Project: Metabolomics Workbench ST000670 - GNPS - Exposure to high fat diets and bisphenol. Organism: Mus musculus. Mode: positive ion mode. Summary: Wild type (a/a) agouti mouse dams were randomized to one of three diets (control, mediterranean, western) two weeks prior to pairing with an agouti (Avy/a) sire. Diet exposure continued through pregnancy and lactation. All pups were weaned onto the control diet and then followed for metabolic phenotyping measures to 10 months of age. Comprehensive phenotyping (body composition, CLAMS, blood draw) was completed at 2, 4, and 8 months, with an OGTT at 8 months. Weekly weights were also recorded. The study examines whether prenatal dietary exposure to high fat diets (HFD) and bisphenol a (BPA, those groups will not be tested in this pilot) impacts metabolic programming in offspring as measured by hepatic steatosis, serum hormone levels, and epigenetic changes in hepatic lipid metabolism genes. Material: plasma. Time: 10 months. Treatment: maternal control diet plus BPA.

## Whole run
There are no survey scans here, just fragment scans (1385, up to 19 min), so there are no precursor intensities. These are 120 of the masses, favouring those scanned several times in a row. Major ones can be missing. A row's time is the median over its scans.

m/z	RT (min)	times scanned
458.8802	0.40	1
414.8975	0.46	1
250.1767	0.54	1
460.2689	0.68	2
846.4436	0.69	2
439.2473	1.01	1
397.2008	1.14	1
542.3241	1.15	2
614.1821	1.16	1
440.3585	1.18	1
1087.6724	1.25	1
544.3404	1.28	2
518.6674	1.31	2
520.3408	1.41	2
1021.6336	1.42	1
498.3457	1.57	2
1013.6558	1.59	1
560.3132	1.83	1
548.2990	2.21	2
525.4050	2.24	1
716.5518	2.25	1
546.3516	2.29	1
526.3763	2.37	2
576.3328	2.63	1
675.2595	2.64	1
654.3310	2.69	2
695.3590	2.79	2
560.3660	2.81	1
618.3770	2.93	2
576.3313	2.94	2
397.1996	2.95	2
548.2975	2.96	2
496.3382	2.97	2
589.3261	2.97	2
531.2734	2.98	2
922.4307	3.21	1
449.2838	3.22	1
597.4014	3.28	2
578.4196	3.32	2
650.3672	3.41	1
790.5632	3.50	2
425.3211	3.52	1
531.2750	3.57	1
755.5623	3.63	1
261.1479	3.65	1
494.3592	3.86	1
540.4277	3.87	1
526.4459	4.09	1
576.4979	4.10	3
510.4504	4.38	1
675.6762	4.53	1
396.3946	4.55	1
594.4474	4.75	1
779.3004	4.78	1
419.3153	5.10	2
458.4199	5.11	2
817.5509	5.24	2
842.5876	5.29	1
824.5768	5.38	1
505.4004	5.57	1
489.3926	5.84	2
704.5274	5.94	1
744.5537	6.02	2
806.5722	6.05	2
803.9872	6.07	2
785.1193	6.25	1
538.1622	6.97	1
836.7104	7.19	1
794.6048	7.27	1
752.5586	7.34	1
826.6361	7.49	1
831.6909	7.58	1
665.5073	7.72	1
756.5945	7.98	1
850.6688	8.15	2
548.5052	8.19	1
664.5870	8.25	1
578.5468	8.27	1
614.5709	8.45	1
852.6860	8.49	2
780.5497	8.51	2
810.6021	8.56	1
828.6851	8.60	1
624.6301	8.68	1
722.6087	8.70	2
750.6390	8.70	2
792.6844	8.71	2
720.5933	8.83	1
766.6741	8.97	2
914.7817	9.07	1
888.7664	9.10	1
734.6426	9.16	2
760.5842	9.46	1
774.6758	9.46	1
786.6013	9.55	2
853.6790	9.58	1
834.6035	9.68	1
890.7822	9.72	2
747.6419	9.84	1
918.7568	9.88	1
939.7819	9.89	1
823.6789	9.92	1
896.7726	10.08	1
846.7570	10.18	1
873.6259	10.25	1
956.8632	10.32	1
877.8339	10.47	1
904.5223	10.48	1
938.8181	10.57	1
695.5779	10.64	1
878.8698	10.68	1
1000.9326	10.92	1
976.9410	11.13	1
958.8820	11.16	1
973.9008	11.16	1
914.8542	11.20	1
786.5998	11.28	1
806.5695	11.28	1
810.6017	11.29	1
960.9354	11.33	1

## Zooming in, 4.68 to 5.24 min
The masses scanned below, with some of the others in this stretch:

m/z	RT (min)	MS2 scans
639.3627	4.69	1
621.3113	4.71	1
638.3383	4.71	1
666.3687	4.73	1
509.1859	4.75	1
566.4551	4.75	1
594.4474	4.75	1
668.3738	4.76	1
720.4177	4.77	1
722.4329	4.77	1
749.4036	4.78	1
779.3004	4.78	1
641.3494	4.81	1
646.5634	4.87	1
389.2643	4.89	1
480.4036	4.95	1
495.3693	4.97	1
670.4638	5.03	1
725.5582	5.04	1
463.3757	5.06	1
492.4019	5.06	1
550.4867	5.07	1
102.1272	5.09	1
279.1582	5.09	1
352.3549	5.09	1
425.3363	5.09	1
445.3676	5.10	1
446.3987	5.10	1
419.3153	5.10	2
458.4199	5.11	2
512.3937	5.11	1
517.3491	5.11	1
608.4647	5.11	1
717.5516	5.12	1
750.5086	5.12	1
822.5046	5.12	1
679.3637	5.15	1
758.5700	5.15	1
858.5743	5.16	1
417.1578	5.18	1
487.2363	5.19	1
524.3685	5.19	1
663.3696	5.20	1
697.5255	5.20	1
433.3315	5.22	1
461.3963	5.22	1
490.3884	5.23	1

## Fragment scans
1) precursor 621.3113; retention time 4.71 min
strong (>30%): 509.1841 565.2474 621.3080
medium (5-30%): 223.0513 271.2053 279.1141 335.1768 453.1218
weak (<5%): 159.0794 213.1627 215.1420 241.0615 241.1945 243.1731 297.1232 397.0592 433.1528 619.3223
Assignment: Likely formula C33H50O7P2 ([M+H]+, ion C33H51O7P2+). Class: Benzene and substituted derivatives.
Assigned peaks: 621.3080 precursor | 565.2474 C29H43O7P2+ | 509.1841 C25H35O7P2+ | 453.1218 C21H27O7P2+ | 433.1528 C19H31O7P2+ | 397.0592 C17H19O7P2+ | 279.1141 C15H20O3P+ | 271.2053 C19H27O+ | 223.0513 C11H12O3P+ | 215.1420 C15H19O+

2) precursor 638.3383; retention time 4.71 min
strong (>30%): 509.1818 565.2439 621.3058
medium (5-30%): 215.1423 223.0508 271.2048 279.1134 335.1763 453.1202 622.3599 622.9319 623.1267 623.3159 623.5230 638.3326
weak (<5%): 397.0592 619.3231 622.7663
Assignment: Comes out with scan 1, and the two masses fit one molecule, C33H50O7P2, as [M+H]+ there and [M+NH4]+ here. So this ion is probably C33H54NO7P2+.
Assigned peaks: 638.3326 precursor | 621.3058 C33H51O7P2+ | 565.2439 C29H43O7P2+ | 509.1818 C25H35O7P2+ | 453.1202 C21H27O7P2+ | 397.0592 C17H19O7P2+ | 271.2048 C19H27O+ | 215.1423 C15H19O+
Candidates for C33H50O7P2 [M+NH4]+, with the chance of each: CC(C)(C)c1ccc(OP2OCC3(CO2)COP(=O)(Oc2ccc(C(C)(C)C)cc2C(C)(C)C)OC3)c(C(C)(C)C)c1, p=0.39 | something else, p=0.61

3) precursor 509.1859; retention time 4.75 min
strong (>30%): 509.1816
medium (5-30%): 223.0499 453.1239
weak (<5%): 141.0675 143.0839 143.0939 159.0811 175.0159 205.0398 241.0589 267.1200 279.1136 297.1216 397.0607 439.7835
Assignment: Reads as metal adduct ion.

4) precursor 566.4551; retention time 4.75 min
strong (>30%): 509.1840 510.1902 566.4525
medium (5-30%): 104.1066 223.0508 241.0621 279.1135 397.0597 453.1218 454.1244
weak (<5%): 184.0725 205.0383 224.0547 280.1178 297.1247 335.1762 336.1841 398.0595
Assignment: Tentative composition C30H65NO6P+.

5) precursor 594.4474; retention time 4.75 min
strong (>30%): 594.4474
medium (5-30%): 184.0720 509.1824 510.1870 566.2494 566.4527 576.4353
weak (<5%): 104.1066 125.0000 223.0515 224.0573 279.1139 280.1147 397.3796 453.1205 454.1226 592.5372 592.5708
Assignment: Lipid: LPC 23:0 (C31H64NO7P, [M+H]+). Branching and the place of the chain on the backbone are not determined.
Assigned peaks: 594.4474 precursor | 576.4353 C31H63NO6P+ | 566.4527 C30H65NO6P+ | 397.3796 C29H49+ | 279.1139 C15H20O3P+ | 223.0515 C11H12O3P+ | 184.0720 C5H15NO4P+ | 104.1066 C5H14NO+

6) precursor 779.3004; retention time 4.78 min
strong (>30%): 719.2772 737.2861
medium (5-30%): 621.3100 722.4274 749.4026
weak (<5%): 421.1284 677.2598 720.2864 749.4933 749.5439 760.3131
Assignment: Neutral losses: C2H2O to 737.2861, C2H4O2 to 719.2772. No formula scored well. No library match.

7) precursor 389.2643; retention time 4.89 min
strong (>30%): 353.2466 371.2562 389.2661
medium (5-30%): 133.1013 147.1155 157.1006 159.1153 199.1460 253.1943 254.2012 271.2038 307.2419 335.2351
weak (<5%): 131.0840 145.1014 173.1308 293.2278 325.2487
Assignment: Formula only (level 4): ion C22H38NaO4+; adduct uncertain.
Assigned peaks: 389.2661 precursor | 371.2562 C22H36NaO3+ | 325.2487 C21H34NaO+ | 293.2278 C22H29+ | 157.1006 C12H13+ | 145.1014 C11H13+ | 133.1013 C10H13+

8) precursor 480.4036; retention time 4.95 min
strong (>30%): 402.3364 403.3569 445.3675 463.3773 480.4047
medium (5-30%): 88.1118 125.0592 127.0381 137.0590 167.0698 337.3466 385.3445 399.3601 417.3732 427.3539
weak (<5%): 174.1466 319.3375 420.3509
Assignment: The ion is C29H54NO4+.
Assigned peaks: 480.4047 precursor | 463.3773 C29H51O4+ | 445.3675 C29H49O3+ | 427.3539 C29H47O2+ | 417.3732 C28H49O2+ | 403.3569 C27H47O2+ | 402.3364 C26H44NO2+ | 399.3601 C28H47O+ | 385.3445 C27H45O+ | 337.3466 C23H45O+ | 319.3375 C23H43+ | 167.0698 C9H11O3+ | 137.0590 C8H9O2+ | 127.0381 C6H7O3+ | 125.0592 C7H9O2+

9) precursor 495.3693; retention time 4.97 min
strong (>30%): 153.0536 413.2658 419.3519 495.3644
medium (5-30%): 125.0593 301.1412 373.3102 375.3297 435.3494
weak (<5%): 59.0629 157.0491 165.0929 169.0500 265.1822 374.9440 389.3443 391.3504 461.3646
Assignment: Tentative composition C29H51O6+. Another ion of the same compound would help confirm this.
Assigned peaks: 495.3644 precursor | 435.3494 C27H47O4+ | 419.3519 C27H47O3+ | 373.3102 C25H41O2+ | 169.0500 C8H9O4+ | 153.0536 C8H9O3+ | 125.0593 C7H9O2+

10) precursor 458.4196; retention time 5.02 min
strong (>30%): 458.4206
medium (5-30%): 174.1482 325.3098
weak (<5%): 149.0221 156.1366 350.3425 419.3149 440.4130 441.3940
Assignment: Tentative composition C27H56NO4+. This scan alone may not settle the call.
Assigned peaks: 458.4206 precursor | 325.3098 C21H41O2+ | 174.1482 C9H20NO2+

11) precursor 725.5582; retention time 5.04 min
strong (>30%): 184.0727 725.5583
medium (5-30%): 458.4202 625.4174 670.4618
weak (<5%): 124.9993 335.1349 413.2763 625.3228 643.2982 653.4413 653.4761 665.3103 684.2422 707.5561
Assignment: Likely formula C41H77N2O6P ([M+H]+, ion C41H78N2O6P+).
Assigned peaks: 725.5583 precursor | 184.0727 C5H15NO4P+

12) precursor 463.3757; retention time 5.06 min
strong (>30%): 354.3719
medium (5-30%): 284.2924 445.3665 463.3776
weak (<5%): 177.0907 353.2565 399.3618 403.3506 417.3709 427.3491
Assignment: Tentative composition C29H51O4+. This scan alone may not settle the call. Some main peaks are unassigned, so the spectrum may be mixed.

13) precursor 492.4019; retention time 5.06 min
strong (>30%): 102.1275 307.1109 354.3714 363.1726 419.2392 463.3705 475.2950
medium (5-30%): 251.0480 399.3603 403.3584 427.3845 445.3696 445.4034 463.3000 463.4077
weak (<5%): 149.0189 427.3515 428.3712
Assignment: Tentative composition C30H54NO4+. This scan alone may not settle the call.

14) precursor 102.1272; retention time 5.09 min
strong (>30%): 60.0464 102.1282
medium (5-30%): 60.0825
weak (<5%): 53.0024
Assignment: Tentative composition C6H16N+. This scan alone may not settle the call.

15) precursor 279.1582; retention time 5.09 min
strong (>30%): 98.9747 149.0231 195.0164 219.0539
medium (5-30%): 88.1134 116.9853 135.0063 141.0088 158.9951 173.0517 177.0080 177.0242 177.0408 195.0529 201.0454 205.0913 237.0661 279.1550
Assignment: The ion is C16H23O4+. May be an in-source fragment. Some main peaks are unassigned, so the spectrum may be mixed.

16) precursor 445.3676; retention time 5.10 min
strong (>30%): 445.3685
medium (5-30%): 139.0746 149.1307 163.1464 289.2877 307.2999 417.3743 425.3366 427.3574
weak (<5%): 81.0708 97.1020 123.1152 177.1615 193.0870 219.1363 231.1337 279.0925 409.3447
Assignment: The ion is C29H49O3+.
Assigned peaks: 445.3685 precursor | 427.3574 C29H47O2+ | 417.3743 C28H49O2+ | 409.3447 C29H45O+ | 307.2999 C21H39O+ | 289.2877 C21H37+ | 219.1363 C14H19O2+ | 193.0870 C11H13O3+ | 139.0746 C8H11O2+ | 97.1020 C7H13+ | 81.0708 C6H9+

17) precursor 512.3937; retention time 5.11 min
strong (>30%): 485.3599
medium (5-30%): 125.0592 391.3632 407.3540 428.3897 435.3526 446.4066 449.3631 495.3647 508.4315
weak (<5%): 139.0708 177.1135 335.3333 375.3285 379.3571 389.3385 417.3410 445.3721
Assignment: Tentative composition C29H54NO6+. This scan alone may not settle the call. Some main peaks are unassigned, so the spectrum may be mixed.

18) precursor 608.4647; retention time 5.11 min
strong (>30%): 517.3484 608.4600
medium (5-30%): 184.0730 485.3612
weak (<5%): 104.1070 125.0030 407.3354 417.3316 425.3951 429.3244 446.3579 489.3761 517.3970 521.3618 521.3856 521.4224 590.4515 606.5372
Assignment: lysophosphatidylcholine; LPC 24:0; C32H66NO7P; [M+H]+.
Assigned peaks: 608.4600 precursor | 590.4515 C32H65NO6P+ | 521.3618 C27H54O7P+ | 485.3612 C24H54O7P+ | 184.0730 C5H15NO4P+ | 104.1070 C5H14NO+

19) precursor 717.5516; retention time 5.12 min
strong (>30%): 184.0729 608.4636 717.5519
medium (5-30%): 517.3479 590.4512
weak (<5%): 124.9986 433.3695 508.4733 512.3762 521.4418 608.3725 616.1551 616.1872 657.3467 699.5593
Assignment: Tentative composition C39H78N2O7P+. This scan alone may not settle the call.
Assigned peaks: 717.5519 precursor | 608.4636 C32H67NO7P+ | 590.4512 C32H65NO6P+ | 184.0729 C5H15NO4P+

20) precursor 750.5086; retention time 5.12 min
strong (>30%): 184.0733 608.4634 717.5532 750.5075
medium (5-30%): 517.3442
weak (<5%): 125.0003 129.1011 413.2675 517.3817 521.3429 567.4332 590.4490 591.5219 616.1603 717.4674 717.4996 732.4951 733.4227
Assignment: Fragments are those of a phosphatidylcholine. Mass fits PC 34:6, C42H72NO8P, as [M+H]+. Sum composition; the individual chains are not resolved.
Assigned peaks: 750.5075 precursor | 517.3817 C32H54O3P+ | 517.3442 C31H50O4P+ | 184.0733 C5H15NO4P+

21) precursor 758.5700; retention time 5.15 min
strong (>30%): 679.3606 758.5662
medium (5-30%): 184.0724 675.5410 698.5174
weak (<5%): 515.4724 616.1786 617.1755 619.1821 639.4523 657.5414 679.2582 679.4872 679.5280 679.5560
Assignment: Tentative composition C42H81NO8P+.

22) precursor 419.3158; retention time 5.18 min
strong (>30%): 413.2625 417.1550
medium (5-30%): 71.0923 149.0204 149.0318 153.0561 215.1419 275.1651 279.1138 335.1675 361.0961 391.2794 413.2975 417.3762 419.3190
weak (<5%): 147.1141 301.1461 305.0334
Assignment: The ion is C26H43O4+. This scan alone may not settle the call. Some main peaks are unassigned, so the spectrum may be mixed.

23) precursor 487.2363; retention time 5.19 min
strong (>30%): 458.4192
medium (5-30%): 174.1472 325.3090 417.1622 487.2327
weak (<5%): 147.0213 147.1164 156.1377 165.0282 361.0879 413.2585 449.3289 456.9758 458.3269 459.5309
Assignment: Tentative composition C24H41O6P2+. This scan alone may not settle the call. Some main peaks are unassigned, so the spectrum may be mixed.

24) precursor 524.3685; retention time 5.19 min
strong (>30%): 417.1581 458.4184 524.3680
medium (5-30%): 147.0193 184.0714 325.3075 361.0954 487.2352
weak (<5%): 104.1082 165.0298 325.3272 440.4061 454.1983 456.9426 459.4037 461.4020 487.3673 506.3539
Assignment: The ion is C26H55NO7P+. This scan alone may not settle the call. Some main peaks are unassigned, so the spectrum may be mixed.

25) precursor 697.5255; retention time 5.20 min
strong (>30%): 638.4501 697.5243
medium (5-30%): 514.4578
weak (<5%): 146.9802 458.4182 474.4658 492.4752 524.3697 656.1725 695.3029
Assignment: [M+Na]+ of SM 32:1;O2, C37H75N2O6P.
Assigned peaks: 697.5243 precursor | 638.4501 C34H66NNaO6P+

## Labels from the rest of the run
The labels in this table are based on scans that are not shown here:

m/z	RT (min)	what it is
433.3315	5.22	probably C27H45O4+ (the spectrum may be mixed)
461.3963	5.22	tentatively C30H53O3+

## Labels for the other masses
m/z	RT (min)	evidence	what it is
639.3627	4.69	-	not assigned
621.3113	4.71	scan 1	probably C33H50O7P2 [M+H]+
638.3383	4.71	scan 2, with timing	probably [M+NH4]+ of the molecule that gives 621.3113 (C33H50O7P2)
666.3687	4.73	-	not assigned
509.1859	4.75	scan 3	probably a metal adduct ion
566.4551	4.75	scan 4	tentatively C30H65NO6P+
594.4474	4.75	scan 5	LPC 23:0, C31H64NO7P [M+H]+
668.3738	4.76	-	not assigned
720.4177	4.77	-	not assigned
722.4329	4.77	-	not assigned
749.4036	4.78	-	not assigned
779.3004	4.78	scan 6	not assigned
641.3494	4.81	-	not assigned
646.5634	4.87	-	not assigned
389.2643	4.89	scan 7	C22H38NaO4+
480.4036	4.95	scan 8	C29H54NO4+
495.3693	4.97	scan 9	tentatively C29H51O6+
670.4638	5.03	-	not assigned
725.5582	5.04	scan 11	probably C41H77N2O6P [M+H]+
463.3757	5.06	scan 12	tentatively C29H51O4+ (the spectrum may be mixed)
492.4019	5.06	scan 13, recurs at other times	tentatively C30H54NO4+ (perhaps background, or a peak's tail)
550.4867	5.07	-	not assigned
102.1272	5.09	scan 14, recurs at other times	tentatively C6H16N+ (perhaps background, or a peak's tail)
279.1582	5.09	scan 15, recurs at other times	probably C16H23O4+ (the spectrum may be mixed) (perhaps background, or a peak's tail)
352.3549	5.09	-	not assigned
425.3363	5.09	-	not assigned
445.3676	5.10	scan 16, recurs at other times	C29H49O3+ (perhaps background, or a peak's tail)
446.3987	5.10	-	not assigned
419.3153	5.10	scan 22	probably C26H43O4+ (the spectrum may be mixed)
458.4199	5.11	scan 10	tentatively C27H56NO4+
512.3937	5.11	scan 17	tentatively C29H54NO6+ (the spectrum may be mixed)
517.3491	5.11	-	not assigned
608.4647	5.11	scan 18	LPC 24:0, C32H66NO7P [M+H]+
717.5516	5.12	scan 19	tentatively C39H78N2O7P+
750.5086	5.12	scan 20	PC 34:6, C42H72NO8P [M+H]+
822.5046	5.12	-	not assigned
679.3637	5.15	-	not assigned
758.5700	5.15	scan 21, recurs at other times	tentatively C42H81NO8P+ (perhaps background, or a peak's tail)
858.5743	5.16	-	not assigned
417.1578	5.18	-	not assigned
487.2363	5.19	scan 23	tentatively C24H41O6P2+ (the spectrum may be mixed)
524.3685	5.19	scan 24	probably C26H55NO7P+ (the spectrum may be mixed)
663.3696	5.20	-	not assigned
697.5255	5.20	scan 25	SM 32:1;O2, C37H75N2O6P [M+Na]+
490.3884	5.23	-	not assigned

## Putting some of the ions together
- At 4.71 min, 2 masses probably come from one molecule, C33H50O7P2: 621.3113 [M+H]+ and 638.3383 [M+NH4]+.